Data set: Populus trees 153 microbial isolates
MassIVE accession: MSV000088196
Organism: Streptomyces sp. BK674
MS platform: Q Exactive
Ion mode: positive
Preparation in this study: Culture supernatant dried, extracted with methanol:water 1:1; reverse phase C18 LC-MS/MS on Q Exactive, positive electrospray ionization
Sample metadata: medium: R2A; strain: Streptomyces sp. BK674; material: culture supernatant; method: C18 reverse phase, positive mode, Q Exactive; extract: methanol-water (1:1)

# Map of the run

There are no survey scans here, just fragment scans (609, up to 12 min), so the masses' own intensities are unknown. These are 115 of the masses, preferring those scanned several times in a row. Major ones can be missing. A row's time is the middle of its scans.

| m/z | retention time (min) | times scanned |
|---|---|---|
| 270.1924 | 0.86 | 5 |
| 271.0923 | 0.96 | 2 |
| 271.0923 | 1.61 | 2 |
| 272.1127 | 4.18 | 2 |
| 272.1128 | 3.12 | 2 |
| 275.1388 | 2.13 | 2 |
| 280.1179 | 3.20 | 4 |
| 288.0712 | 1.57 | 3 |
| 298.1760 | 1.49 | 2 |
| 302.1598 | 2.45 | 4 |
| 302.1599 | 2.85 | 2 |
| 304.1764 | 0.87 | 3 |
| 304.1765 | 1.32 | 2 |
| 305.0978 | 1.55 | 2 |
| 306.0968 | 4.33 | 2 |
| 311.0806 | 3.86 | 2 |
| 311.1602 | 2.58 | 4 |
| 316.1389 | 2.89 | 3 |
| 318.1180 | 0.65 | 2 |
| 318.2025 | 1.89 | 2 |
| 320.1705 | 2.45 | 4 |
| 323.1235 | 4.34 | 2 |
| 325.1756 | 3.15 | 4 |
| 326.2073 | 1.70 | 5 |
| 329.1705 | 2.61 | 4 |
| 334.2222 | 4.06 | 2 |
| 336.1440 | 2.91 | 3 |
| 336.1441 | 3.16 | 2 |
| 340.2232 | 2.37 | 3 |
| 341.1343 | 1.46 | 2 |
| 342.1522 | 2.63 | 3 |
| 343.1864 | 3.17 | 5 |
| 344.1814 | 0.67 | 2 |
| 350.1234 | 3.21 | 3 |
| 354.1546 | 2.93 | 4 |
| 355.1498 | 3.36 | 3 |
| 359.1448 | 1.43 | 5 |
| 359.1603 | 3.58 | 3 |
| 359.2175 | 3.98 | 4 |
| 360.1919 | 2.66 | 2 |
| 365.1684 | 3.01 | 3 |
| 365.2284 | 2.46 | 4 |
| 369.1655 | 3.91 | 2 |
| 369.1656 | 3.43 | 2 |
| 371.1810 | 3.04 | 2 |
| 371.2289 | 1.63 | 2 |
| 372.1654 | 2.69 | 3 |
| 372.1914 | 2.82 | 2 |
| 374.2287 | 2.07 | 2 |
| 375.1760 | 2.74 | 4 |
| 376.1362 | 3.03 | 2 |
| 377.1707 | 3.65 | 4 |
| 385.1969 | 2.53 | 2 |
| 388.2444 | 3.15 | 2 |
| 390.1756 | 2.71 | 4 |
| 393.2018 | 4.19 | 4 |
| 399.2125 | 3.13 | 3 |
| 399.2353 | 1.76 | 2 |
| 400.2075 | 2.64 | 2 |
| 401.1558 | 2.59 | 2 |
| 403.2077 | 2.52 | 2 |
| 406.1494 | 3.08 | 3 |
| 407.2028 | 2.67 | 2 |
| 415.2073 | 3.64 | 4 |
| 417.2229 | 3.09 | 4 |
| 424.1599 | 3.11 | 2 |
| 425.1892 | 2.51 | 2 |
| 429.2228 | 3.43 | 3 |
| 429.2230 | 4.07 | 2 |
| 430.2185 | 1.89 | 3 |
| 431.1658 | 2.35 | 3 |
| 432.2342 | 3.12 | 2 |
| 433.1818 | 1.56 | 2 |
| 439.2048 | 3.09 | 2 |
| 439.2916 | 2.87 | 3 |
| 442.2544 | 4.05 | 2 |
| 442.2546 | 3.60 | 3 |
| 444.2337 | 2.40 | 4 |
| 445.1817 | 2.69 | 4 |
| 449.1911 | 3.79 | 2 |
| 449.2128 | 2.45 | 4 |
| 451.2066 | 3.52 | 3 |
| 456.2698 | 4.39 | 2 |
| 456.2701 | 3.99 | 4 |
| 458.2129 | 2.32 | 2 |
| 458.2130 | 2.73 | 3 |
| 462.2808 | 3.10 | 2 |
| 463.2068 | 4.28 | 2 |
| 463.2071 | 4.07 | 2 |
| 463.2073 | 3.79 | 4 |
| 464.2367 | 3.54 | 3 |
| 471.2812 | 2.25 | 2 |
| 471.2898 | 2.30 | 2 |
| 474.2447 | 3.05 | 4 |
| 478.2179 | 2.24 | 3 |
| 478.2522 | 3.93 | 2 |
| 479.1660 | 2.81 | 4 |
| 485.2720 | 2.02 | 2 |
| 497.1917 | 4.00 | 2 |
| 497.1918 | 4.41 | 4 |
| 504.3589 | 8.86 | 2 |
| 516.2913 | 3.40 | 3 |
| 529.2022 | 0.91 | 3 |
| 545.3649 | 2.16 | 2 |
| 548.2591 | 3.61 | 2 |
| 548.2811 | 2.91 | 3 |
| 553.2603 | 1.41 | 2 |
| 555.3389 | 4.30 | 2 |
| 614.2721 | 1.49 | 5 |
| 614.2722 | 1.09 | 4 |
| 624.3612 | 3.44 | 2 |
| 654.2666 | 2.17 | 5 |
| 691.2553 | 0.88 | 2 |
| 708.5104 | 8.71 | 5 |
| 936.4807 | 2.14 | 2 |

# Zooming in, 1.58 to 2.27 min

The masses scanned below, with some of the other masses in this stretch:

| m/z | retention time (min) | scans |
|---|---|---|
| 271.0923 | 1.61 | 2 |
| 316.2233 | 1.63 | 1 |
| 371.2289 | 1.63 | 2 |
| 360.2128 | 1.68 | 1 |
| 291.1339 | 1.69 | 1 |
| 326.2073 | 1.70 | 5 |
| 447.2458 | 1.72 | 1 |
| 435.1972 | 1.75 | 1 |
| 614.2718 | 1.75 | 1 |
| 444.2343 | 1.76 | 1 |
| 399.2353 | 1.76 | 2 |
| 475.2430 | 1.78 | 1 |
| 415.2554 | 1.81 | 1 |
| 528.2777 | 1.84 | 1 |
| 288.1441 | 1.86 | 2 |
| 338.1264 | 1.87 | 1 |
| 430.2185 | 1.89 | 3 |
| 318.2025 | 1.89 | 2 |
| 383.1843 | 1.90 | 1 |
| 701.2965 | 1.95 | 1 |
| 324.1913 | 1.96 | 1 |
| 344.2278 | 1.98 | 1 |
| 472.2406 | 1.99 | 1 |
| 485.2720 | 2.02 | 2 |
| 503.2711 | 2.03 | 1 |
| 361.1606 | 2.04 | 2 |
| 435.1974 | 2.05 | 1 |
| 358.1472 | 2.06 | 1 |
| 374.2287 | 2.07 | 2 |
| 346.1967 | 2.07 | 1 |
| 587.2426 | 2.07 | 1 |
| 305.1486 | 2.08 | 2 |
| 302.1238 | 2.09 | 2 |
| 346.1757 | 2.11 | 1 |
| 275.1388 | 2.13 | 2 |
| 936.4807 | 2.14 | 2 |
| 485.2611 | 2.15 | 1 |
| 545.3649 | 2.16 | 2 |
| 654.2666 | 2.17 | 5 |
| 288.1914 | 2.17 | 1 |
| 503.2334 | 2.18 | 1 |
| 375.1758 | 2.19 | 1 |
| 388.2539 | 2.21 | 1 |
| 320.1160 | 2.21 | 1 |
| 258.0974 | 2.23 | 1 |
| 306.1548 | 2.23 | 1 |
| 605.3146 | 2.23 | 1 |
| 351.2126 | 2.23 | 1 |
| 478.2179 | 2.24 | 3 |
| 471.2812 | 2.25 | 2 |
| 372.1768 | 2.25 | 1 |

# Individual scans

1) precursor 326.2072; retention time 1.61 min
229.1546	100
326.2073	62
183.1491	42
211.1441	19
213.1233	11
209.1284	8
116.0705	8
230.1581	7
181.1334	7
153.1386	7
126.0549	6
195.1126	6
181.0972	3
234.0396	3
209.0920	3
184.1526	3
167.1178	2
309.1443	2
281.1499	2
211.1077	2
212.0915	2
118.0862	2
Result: Likely formula C16H27N3O4 ([M+H]+, ion C16H28N3O4+). Confidence 0.99. Likely class: Polypeptides.
Assigned peaks:
- 116.0705 C5H10NO2+
- 126.0549 C6H8NO2+
- 153.1386 C9H17N2+ (C7H11NO4 lost)
- 181.1334 C10H17N2O+ (C6H11NO3 lost)
- 183.1491 C10H19N2O+ (C6H9NO3 lost)
- 195.1126 C10H15N2O2+ (C6H13NO2 lost)
- 209.1284 C11H17N2O2+ (C5H11NO2 lost)
- 211.1441 C11H19N2O2+ (C5H9NO2 lost)
- 213.1233 C10H17N2O3+ (C6H11NO lost)
- 229.1546 C11H21N2O3+ (C5H7NO lost)
- 326.2073 C16H28N3O4+ (precursor)
Candidates for C16H27N3O4 [M+H]+, with the chance of each:
- Pro-Ile-Pro, CCC(C)C(NC(=O)C1CCCN1)C(=O)N1CCCC1C(=O)O: 20%
- Pro-Pro-Ile, CCC(C)C(NC(=O)C1CCCN1C(=O)C1CCCN1)C(=O)O: 11%
- Pro-Leu-Pro, CC(C)CC(NC(=O)C1CCCN1)C(=O)N1CCCC1C(=O)O: 8%
- Pro-Pro-Leu, CC(C)CC(NC(=O)C1CCCN1C(=O)C1CCCN1)C(=O)O: 5%
- none of these: 56%

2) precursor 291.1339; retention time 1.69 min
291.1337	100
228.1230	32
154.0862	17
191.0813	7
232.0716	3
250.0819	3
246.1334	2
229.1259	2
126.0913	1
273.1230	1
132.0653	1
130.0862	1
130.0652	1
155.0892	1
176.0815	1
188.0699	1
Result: Ion formula probably C15H19N2O4+.

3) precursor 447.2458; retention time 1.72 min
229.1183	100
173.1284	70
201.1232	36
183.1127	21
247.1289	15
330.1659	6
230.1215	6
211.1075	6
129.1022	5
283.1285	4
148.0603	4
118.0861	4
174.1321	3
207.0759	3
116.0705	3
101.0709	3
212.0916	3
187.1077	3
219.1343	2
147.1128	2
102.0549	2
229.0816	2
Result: Ion formula probably C19H35N4O8+. Another ion of the same compound would help confirm this. Confidence 0.81.
Assigned peaks:
- 118.0861 C5H12NO2+
- 129.1022 C6H13N2O+
- 148.0603 C5H10NO4+
- 173.1284 C8H17N2O2+
- 183.1127 C9H15N2O2+
- 201.1232 C9H17N2O3+
- 211.1075 C10H15N2O3+
- 229.1183 C10H17N2O4+
- 247.1289 C10H19N2O5+
- 283.1285 C13H19N2O5+ (C6H16N2O3 lost)
- 330.1659 C14H24N3O6+ (C5H11NO2 lost)

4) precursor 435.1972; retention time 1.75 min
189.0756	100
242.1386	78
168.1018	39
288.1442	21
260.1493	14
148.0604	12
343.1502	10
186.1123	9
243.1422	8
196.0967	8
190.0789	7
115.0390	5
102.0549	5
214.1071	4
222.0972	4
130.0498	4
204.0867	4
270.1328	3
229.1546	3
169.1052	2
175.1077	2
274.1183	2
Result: Likely formula C18H30N2O10 ([M+H]+, ion C18H31N2O10+). Confidence 0.87.
Assigned peaks:
- 102.0549 C4H8NO2+
- 115.0390 C5H7O3+
- 130.0498 C5H8NO3+
- 148.0604 C5H10NO4+
- 168.1018 C9H14NO2+
- 186.1123 C9H16NO3+
- 189.0756 C8H13O5+
- 196.0967 C10H14NO3+
- 204.0867 C8H14NO5+
- 214.1071 C10H16NO4+
- 222.0972 C8H16NO6+
- 242.1386 C12H20NO4+ (C6H11NO6 lost)
- 260.1493 C12H22NO5+ (C6H9NO5 lost)
- 288.1442 C13H22NO6+ (C5H9NO4 lost)
- 343.1502 C15H23N2O7+ (C3H8O3 lost)

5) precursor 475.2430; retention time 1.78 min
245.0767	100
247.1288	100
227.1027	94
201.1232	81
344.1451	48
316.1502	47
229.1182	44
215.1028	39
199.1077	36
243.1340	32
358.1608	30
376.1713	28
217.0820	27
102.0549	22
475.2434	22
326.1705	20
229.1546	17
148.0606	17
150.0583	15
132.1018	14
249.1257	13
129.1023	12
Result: Fragments with one fitting formula: 148.0606 C5H10NO4+, 132.1018 C6H14NO2+, 129.1023 C6H13N2O+, 102.0549 C4H8NO2+.

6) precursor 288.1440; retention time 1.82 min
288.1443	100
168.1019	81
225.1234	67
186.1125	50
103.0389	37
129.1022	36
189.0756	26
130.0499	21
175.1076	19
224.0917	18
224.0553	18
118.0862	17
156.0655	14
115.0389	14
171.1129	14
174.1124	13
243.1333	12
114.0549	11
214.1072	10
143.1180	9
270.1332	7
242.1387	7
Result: Likely formula C13H21NO6 ([M+H]+, ion C13H22NO6+). Confidence 0.83. Likely class: Carboxylic acids and derivatives.
Assigned peaks:
- 103.0389 C4H7O3+ (C9H15NO3 lost)
- 114.0549 C5H8NO2+ (C8H14O4 lost)
- 115.0389 C5H7O3+ (C8H15NO3 lost)
- 118.0862 C5H12NO2+ (C8H10O4 lost)
- 130.0499 C5H8NO3+ (C8H14O3 lost)
- 156.0655 C7H10NO3+ (C6H12O3 lost)
- 168.1019 C9H14NO2+ (C4H8O4 lost)
- 174.1124 C8H16NO3+ (C5H6O3 lost)
- 186.1125 C9H16NO3+ (C4H6O3 lost)
- 189.0756 C8H13O5+ (C5H9NO lost)
- 214.1072 C10H16NO4+ (C3H6O2 lost)
- 224.0917 C11H14NO4+
- 242.1387 C12H20NO4+ (CH2O2 lost)
- 270.1332 C13H20NO5+ (H2O lost)
- 288.1443 C13H22NO6+ (precursor)

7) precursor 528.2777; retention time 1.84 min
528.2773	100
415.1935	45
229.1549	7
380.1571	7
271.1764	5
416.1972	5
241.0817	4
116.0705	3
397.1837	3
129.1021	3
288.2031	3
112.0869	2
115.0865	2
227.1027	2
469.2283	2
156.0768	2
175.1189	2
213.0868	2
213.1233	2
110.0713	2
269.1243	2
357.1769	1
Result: Likely formula C22H37N7O8 ([M+H]+, ion C22H38N7O8+). Confidence 0.77.
Assigned peaks:
- 112.0869 C5H10N3+
- 115.0865 C5H11N2O+
- 116.0705 C5H10NO2+
- 129.1021 C6H13N2O+
- 156.0768 C6H10N3O2+
- 175.1189 C6H15N4O2+
- 213.0868 C9H13N2O4+
- 227.1027 C10H15N2O4+
- 229.1549 C11H21N2O3+
- 241.0817 C10H13N2O5+
- 271.1764 C12H23N4O3+
- 288.2031 C12H26N5O3+
- 380.1571 C16H22N5O6+ (C6H16N2O2 lost)
- 397.1837 C16H25N6O6+ (C6H13NO2 lost)
- 415.1935 C16H27N6O7+ (C6H11NO lost)
- 528.2773 C22H38N7O8+ (precursor)

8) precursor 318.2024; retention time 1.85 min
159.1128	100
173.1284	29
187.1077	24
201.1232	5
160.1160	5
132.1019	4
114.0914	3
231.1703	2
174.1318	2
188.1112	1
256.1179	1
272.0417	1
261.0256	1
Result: Likely formula C14H27N3O5 ([M+H]+, ion C14H28N3O5+). Confidence 1.00. Likely class: Carboxylic acids and derivatives.
Assigned peaks:
- 132.1019 C6H14NO2+ (C8H14N2O3 lost)
- 159.1128 C7H15N2O2+ (C7H13NO3 lost)
- 173.1284 C8H17N2O2+ (C6H11NO3 lost)
- 187.1077 C8H15N2O3+ (C6H13NO2 lost)
- 201.1232 C9H17N2O3+ (C5H11NO2 lost)
Candidates for C14H27N3O5 [M+H]+, with the chance of each:
- Ser-Val-Leu, CC(C)CC(NC(=O)C(NC(=O)C(N)CO)C(C)C)C(=O)O: 25%
- Ser-Val-Ile, CCC(C)C(NC(=O)C(NC(=O)C(N)CO)C(C)C)C(=O)O: 12%
- none of these: 63%

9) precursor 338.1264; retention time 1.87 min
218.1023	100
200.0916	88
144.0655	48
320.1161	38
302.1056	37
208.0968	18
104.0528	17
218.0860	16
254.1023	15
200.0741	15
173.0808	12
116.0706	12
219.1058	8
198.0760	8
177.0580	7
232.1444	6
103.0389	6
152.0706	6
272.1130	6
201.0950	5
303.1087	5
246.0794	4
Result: Likely formula C13H23NO7S ([M+H]+, ion C13H24NO7S+). Confidence 0.90.
Assigned peaks:
- 103.0389 C4H7O3+
- 104.0528 C4H10NS+
- 116.0706 C5H10NO2+
- 144.0655 C6H10NO3+ (C7H14O4S lost)
- 152.0706 C8H10NO2+
- 173.0808 C8H13O4+ (C5H11NO3S lost)
- 177.0580 C7H13O3S+ (C6H11NO4 lost)
- 198.0760 C9H12NO4+
- 200.0741 C9H14NO2S+ (C4H10O5 lost)
- 200.0916 C9H14NO4+ (C4H10O3S lost)
- 208.0968 C11H14NO3+
- 218.1023 C9H16NO5+ (C4H8O2S lost)
- 246.0794 C10H16NO4S+ (C3H8O3 lost)
- 254.1023 C12H16NO5+
- 272.1130 C12H18NO6+
- 302.1056 C13H20NO5S+ (2 H2O lost)
- 320.1161 C13H22NO6S+ (H2O lost)

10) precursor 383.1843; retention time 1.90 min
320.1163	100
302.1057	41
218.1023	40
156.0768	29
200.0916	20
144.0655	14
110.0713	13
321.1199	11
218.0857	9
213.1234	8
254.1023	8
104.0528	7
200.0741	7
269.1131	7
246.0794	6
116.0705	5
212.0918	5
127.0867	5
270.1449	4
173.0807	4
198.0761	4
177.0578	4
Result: Fragments with one fitting formula: 156.0768 C6H10N3O2+, 144.0655 C6H10NO3+, 116.0705 C5H10NO2+, 110.0713 C5H8N3+.

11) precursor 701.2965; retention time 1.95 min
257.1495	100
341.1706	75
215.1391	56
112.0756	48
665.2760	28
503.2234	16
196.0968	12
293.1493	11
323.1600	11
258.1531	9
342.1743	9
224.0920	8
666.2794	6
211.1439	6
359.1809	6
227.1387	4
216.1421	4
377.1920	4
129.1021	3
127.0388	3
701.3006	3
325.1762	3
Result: Tentative formulas, best first: C39H43F2N4O4S+, score 0.45. Precursor loses 2 H2O to 665.2760. Fragments with one fitting formula: 112.0756 C6H10NO+.

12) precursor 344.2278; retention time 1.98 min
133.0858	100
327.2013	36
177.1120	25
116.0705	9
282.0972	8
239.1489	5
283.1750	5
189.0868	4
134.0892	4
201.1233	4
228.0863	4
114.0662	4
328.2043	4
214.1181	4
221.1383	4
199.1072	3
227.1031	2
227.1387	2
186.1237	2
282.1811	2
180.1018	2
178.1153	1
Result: [M+NH4]+ of C14H30O8, probably heptaethylene glycol, OCCOCCOCCOCCOCCOCCOCCO. Confidence 0.79. Likely class: Organooxygen compounds.
Assigned peaks:
- 133.0858 C6H13O3+
- 177.1120 C8H17O4+
- 239.1489 C10H23O6+ (C4H11NO2 lost)
- 283.1750 C12H27O7+ (C2H7NO lost)
- 327.2013 C14H31O8+ (NH3 lost)
Candidates for C14H30O8 [M+NH4]+, with the chance of each:
- heptaethylene glycol, OCCOCCOCCOCCOCCOCCOCCO: 79%
- none of these: 21%

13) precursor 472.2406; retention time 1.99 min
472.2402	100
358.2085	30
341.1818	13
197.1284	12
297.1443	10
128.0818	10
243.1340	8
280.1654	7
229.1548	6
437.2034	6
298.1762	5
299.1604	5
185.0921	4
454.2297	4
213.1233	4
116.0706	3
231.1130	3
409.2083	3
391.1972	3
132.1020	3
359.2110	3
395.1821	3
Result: Ion formula probably C20H34N5O8+. A better scan would help confirm this. Confidence 0.71.
Assigned peaks:
- 116.0706 C5H10NO2+
- 128.0818 C5H10N3O+
- 132.1020 C6H14NO2+
- 185.0921 C8H13N2O3+
- 197.1284 C10H17N2O2+
- 213.1233 C10H17N2O3+
- 229.1548 C11H21N2O3+
- 231.1130 C13H15N2O2+
- 243.1340 C11H19N2O4+
- 280.1654 C14H22N3O3+ (C6H12N2O5 lost)
- 297.1443 C14H21N2O5+ (C6H13N3O3 lost)
- 298.1762 C14H24N3O4+ (C6H10N2O4 lost)
- 299.1604 C14H23N2O5+ (C6H11N3O3 lost)
- 341.1818 C15H25N4O5+ (C5H9NO3 lost)
- 358.2085 C15H28N5O5+ (C5H6O3 lost)
- 391.1972 C19H27N4O5+
- 395.1821 C19H27N2O7+ (CH7N3O lost)
- 409.2083 C19H29N4O6+ (CH5NO2 lost)
- 437.2034 C20H29N4O7+ (H2O + NH3 lost)
- 454.2297 C20H32N5O7+ (H2O lost)
- 472.2402 C20H34N5O8+ (precursor)

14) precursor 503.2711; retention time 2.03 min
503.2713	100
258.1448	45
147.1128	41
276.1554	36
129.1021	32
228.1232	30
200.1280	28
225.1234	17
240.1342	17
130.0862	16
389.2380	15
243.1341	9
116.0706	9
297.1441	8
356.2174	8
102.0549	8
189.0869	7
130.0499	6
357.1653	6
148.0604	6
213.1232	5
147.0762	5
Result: Likely formula C22H38N4O9 ([M+H]+, ion C22H39N4O9+). Confidence 0.87.
Assigned peaks:
- 102.0549 C4H8NO2+
- 116.0706 C5H10NO2+
- 129.1021 C6H13N2O+
- 130.0499 C5H8NO3+
- 130.0862 C6H12NO2+
- 147.0762 C5H11N2O3+
- 147.1128 C6H15N2O2+
- 148.0604 C5H10NO4+
- 189.0869 C7H13N2O4+
- 200.1280 C10H18NO3+
- 213.1232 C10H17N2O3+
- 225.1234 C11H17N2O3+
- 228.1232 C11H18NO4+
- 240.1342 C11H18N3O3+
- 243.1341 C11H19N2O4+
- 258.1448 C11H20N3O4+
- 276.1554 C11H22N3O5+
- 297.1441 C14H21N2O5+
- 356.2174 C17H30N3O5+ (C5H9NO4 lost)
- 357.1653 C16H25N2O7+ (C6H14N2O2 lost)
- 503.2713 C22H39N4O9+ (precursor)

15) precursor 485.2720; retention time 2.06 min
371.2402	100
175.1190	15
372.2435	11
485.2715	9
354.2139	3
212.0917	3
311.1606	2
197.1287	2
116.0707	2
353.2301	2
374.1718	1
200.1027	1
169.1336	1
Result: Ion formula probably C21H37N6O7+. Confidence 0.59.
Assigned peaks:
- 175.1190 C6H15N4O2+
- 371.2402 C16H31N6O4+ (C5H6O3 lost)
- 485.2715 C21H37N6O7+ (precursor)

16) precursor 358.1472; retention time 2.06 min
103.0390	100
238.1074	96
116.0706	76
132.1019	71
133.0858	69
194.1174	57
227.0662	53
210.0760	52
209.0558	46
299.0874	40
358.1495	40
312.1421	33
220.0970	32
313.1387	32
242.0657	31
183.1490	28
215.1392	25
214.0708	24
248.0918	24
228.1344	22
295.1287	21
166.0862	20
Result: Ion formula probably C16H24NO8+. Confidence 0.64.
Assigned peaks:
- 103.0390 C4H7O3+
- 116.0706 C5H10NO2+
- 132.1019 C6H14NO2+
- 133.0858 C6H13O3+
- 166.0862 C9H12NO2+ (C7H12O6 lost)
- 194.1174 C11H16NO2+ (C5H8O6 lost)
- 210.0760 C10H12NO4+ (C6H12O4 lost)
- 214.0708 C9H12NO5+ (C7H12O3 lost)
- 220.0970 C12H14NO3+ (C4H10O5 lost)
- 238.1074 C12H16NO4+ (C4H8O4 lost)
- 242.0657 C10H12NO6+ (C6H12O2 lost)
- 248.0918 C13H14NO4+
- 358.1495 C16H24NO8+ (precursor)

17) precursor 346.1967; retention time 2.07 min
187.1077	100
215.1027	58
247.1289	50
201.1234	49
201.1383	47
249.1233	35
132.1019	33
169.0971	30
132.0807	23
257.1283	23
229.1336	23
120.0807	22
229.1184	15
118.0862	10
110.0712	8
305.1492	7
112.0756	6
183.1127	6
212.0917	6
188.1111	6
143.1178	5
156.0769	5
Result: Tentatively Ile-Asp-Val, CCC(C)C(N)C(=O)NC(CC(=O)O)C(=O)NC(C(=O)O)C(C)C or a related isomer (C15H27N3O6, [M+H]+). Confidence 0.51. Likely class: Polypeptides.
Assigned peaks:
- 110.0712 C5H8N3+
- 112.0756 C6H10NO+
- 118.0862 C5H12NO2+
- 120.0807 C8H10N+
- 132.0807 C9H10N+
- 132.1019 C6H14NO2+
- 143.1178 C7H15N2O+
- 156.0769 C6H10N3O2+ (C9H18O4 lost)
- 169.0971 C8H13N2O2+ (C7H15NO4 lost)
- 183.1127 C9H15N2O2+ (C6H13NO4 lost)
- 187.1077 C8H15N2O3+ (C7H13NO3 lost)
- 201.1234 C9H17N2O3+ (C6H11NO3 lost)
- 201.1383 C13H17N2+
- 212.0917 C10H14NO4+ (C5H14N2O2 lost)
- 215.1027 C9H15N2O4+ (C6H13NO2 lost)
- 229.1184 C10H17N2O4+ (C5H11NO2 lost)
- 229.1336 C14H17N2O+
- 247.1289 C10H19N2O5+ (C5H9NO lost)
- 249.1233 C13H17N2O3+
- 257.1283 C15H17N2O2+

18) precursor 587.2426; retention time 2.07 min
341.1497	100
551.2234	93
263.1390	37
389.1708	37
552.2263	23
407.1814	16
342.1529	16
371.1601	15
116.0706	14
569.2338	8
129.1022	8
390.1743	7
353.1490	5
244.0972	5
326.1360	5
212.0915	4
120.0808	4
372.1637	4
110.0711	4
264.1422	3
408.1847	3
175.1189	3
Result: Ion formula probably C26H39N2O13+. Confidence 0.61.
Assigned peaks:
- 116.0706 C5H10NO2+
- 129.1022 C6H13N2O+
- 212.0915 C10H14NO4+
- 244.0972 C14H14NO3+
- 263.1390 C14H19N2O3+
- 389.1708 C20H25N2O6+ (C6H14O7 lost)
- 407.1814 C20H27N2O7+ (C6H12O6 lost)
- 551.2234 C26H35N2O11+ (2 H2O lost)
- 569.2338 C26H37N2O12+ (H2O lost)

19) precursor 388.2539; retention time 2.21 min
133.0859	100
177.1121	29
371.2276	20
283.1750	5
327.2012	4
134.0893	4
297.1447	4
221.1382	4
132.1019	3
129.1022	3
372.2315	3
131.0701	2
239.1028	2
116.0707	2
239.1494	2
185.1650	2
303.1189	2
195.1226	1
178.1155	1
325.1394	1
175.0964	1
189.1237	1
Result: Best structure, with high confidence: Octaethylene glycol, OCCOCCOCCOCCOCCOCCOCCOCCO (C16H34O9, [M+NH4]+). Confidence 0.91. Likely class: Organooxygen compounds.
Assigned peaks:
- 133.0859 C6H13O3+
- 177.1121 C8H17O4+
- 283.1750 C12H27O7+ (C4H11NO2 lost)
- 371.2276 C16H35O9+ (NH3 lost)
Candidates for C16H34O9 [M+NH4]+, with the chance of each:
- Octaethylene glycol, OCCOCCOCCOCCOCCOCCOCCOCCO: 91%
- none of these: 9%

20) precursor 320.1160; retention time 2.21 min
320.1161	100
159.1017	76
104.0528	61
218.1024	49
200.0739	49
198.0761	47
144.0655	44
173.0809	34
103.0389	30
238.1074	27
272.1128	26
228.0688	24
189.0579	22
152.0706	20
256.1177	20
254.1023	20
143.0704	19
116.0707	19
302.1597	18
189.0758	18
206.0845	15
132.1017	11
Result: Ion formula probably C13H22NO6S+. Confidence 0.52.
Assigned peaks:
- 103.0389 C4H7O3+
- 104.0528 C4H10NS+
- 116.0707 C5H10NO2+
- 132.1017 C6H14NO2+ (C7H8O4S lost)
- 143.0704 C7H11O3+ (C6H11NO3S lost)
- 144.0655 C6H10NO3+ (C7H12O3S lost)
- 152.0706 C8H10NO2+ (C5H12O4S lost)
- 159.1017 C8H15O3+ (C5H7NO3S lost)
- 173.0809 C8H13O4+ (C5H9NO2S lost)
- 189.0579 C8H13O3S+ (C5H9NO3 lost)
- 189.0758 C8H13O5+ (C5H9NOS lost)
- 198.0761 C9H12NO4+ (C4H10O2S lost)
- 200.0739 C9H14NO2S+ (C4H8O4 lost)
- 206.0845 C8H16NO3S+ (C5H6O3 lost)
- 218.1024 C9H16NO5+ (C4H6OS lost)
- 228.0688 C10H14NO3S+ (C3H8O3 lost)
- 238.1074 C12H16NO4+
- 254.1023 C12H16NO5+
- 256.1177 C12H18NO5+ (CH4OS lost)
- 272.1128 C12H18NO6+ (CH4S lost)
- 320.1161 C13H22NO6S+ (precursor)

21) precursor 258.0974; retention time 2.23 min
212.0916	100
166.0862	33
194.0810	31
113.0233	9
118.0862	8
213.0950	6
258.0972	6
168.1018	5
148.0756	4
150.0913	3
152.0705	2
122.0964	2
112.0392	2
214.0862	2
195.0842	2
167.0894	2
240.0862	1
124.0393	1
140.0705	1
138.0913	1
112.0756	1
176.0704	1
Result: Composition C11H16NO6+; not identified further. Confidence 1.00. Likely class: Carboxylic acids and derivatives.
Assigned peaks:
- 113.0233 C5H5O3+ (C6H11NO3 lost)
- 118.0862 C5H12NO2+ (C6H4O4 lost)
- 148.0756 C9H10NO+ (C2H6O5 lost)
- 166.0862 C9H12NO2+ (C2H4O4 lost)
- 168.1018 C9H14NO2+ (C2H2O4 lost)
- 194.0810 C10H12NO3+ (CH2O2 + H2O lost)
- 212.0916 C10H14NO4+ (CH2O2 lost)
- 258.0972 C11H16NO6+ (precursor)

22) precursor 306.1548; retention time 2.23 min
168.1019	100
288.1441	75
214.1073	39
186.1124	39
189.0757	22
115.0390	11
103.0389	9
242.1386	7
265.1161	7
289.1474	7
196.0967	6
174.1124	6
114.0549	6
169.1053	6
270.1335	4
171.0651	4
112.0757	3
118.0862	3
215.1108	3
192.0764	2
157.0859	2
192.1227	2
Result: Likely formula C13H23NO7 ([M+H]+, ion C13H24NO7+). Confidence 1.00.
Assigned peaks:
- 103.0389 C4H7O3+
- 114.0549 C5H8NO2+ (C8H16O5 lost)
- 115.0390 C5H7O3+ (C8H17NO4 lost)
- 168.1019 C9H14NO2+ (C4H10O5 lost)
- 174.1124 C8H16NO3+ (C5H8O4 lost)
- 186.1124 C9H16NO3+ (C4H8O4 lost)
- 189.0757 C8H13O5+ (C5H11NO2 lost)
- 196.0967 C10H14NO3+
- 214.1073 C10H16NO4+ (C3H8O3 lost)
- 242.1386 C12H20NO4+ (CH2O2 + H2O lost)
- 288.1441 C13H22NO6+ (H2O lost)

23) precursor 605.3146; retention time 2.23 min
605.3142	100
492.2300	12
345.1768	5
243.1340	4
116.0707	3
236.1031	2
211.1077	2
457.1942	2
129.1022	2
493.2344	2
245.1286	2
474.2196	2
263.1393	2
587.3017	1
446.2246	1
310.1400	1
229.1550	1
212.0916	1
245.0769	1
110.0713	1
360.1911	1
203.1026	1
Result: Best formula C25H44N6O11 as [M+H]+; not identified further.
Assigned peaks:
- 110.0713 C5H8N3+
- 116.0707 C5H10NO2+
- 129.1022 C6H13N2O+
- 203.1026 C8H15N2O4+
- 211.1077 C10H15N2O3+
- 212.0916 C10H14NO4+
- 229.1550 C11H21N2O3+
- 236.1031 C11H14N3O3+
- 243.1340 C11H19N2O4+
- 245.0769 C9H13N2O6+
- 245.1286 C14H17N2O2+
- 263.1393 C14H19N2O3+
- 310.1400 C14H20N3O5+
- 446.2246 C18H32N5O8+ (C7H13NO3 lost)
- 457.1942 C19H29N4O9+ (C6H16N2O2 lost)
- 474.2196 C19H32N5O9+ (C6H13NO2 lost)
- 492.2300 C19H34N5O10+ (C6H11NO lost)
- 587.3017 C25H43N6O10+ (H2O lost)
- 605.3142 C25H45N6O11+ (precursor)

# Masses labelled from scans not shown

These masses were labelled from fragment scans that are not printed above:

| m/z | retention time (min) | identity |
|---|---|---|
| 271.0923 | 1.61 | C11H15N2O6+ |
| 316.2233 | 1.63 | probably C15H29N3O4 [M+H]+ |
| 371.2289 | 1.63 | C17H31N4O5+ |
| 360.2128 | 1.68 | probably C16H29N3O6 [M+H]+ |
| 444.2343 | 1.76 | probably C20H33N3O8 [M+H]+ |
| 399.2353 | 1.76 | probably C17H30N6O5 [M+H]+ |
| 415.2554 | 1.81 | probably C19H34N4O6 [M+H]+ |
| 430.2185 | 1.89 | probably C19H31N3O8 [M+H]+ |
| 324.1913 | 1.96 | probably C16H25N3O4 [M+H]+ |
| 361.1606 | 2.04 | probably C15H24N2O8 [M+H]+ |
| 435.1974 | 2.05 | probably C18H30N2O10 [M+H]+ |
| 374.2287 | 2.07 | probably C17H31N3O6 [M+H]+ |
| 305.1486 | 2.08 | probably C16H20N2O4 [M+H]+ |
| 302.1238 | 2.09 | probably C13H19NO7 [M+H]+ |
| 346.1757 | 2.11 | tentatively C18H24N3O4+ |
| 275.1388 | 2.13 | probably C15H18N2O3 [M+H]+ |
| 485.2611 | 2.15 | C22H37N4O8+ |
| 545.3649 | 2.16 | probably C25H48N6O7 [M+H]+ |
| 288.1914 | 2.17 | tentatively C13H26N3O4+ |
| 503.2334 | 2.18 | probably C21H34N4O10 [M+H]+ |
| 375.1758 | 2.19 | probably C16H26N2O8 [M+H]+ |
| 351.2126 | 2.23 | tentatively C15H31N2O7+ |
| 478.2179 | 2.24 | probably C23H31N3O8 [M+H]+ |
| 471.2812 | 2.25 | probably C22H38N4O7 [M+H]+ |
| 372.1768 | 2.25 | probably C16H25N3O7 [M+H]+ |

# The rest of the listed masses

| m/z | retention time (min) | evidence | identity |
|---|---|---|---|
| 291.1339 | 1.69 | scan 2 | tentatively C15H19N2O4+ |
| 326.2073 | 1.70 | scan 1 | probably C16H27N3O4 [M+H]+ |
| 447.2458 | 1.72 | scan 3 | tentatively C19H35N4O8+ |
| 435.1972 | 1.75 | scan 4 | probably C18H30N2O10 [M+H]+ |
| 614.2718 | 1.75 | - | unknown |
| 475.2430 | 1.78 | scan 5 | unknown |
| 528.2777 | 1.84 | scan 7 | probably C22H37N7O8 [M+H]+ |
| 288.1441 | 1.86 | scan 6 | probably C13H21NO6 [M+H]+ |
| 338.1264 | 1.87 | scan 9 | probably C13H23NO7S [M+H]+ |
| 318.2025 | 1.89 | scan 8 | probably C14H27N3O5 [M+H]+ |
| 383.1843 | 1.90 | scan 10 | unknown |
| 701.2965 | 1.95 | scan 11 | unknown |
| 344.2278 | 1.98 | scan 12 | likely heptaethylene glycol, C14H30O8 [M+NH4]+, usually a lab contaminant |
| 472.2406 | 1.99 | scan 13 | tentatively C20H34N5O8+ |
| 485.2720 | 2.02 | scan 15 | tentatively C21H37N6O7+ |
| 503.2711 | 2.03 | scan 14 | probably C22H38N4O9 [M+H]+ |
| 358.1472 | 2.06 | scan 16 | tentatively C16H24NO8+ |
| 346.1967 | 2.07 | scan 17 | tentatively Ile-Asp-Val or an isomer, C15H27N3O6 [M+H]+ |
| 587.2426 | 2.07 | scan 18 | tentatively C26H39N2O13+ |
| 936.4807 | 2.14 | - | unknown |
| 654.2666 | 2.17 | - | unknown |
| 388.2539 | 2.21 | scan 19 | Octaethylene glycol, C16H34O9 [M+NH4]+, usually a lab contaminant |
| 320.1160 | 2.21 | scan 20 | tentatively C13H22NO6S+ |
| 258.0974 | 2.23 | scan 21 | C11H16NO6+ |
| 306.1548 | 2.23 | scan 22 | probably C13H23NO7 [M+H]+ |
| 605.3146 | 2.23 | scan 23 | probably C25H44N6O11 [M+H]+ |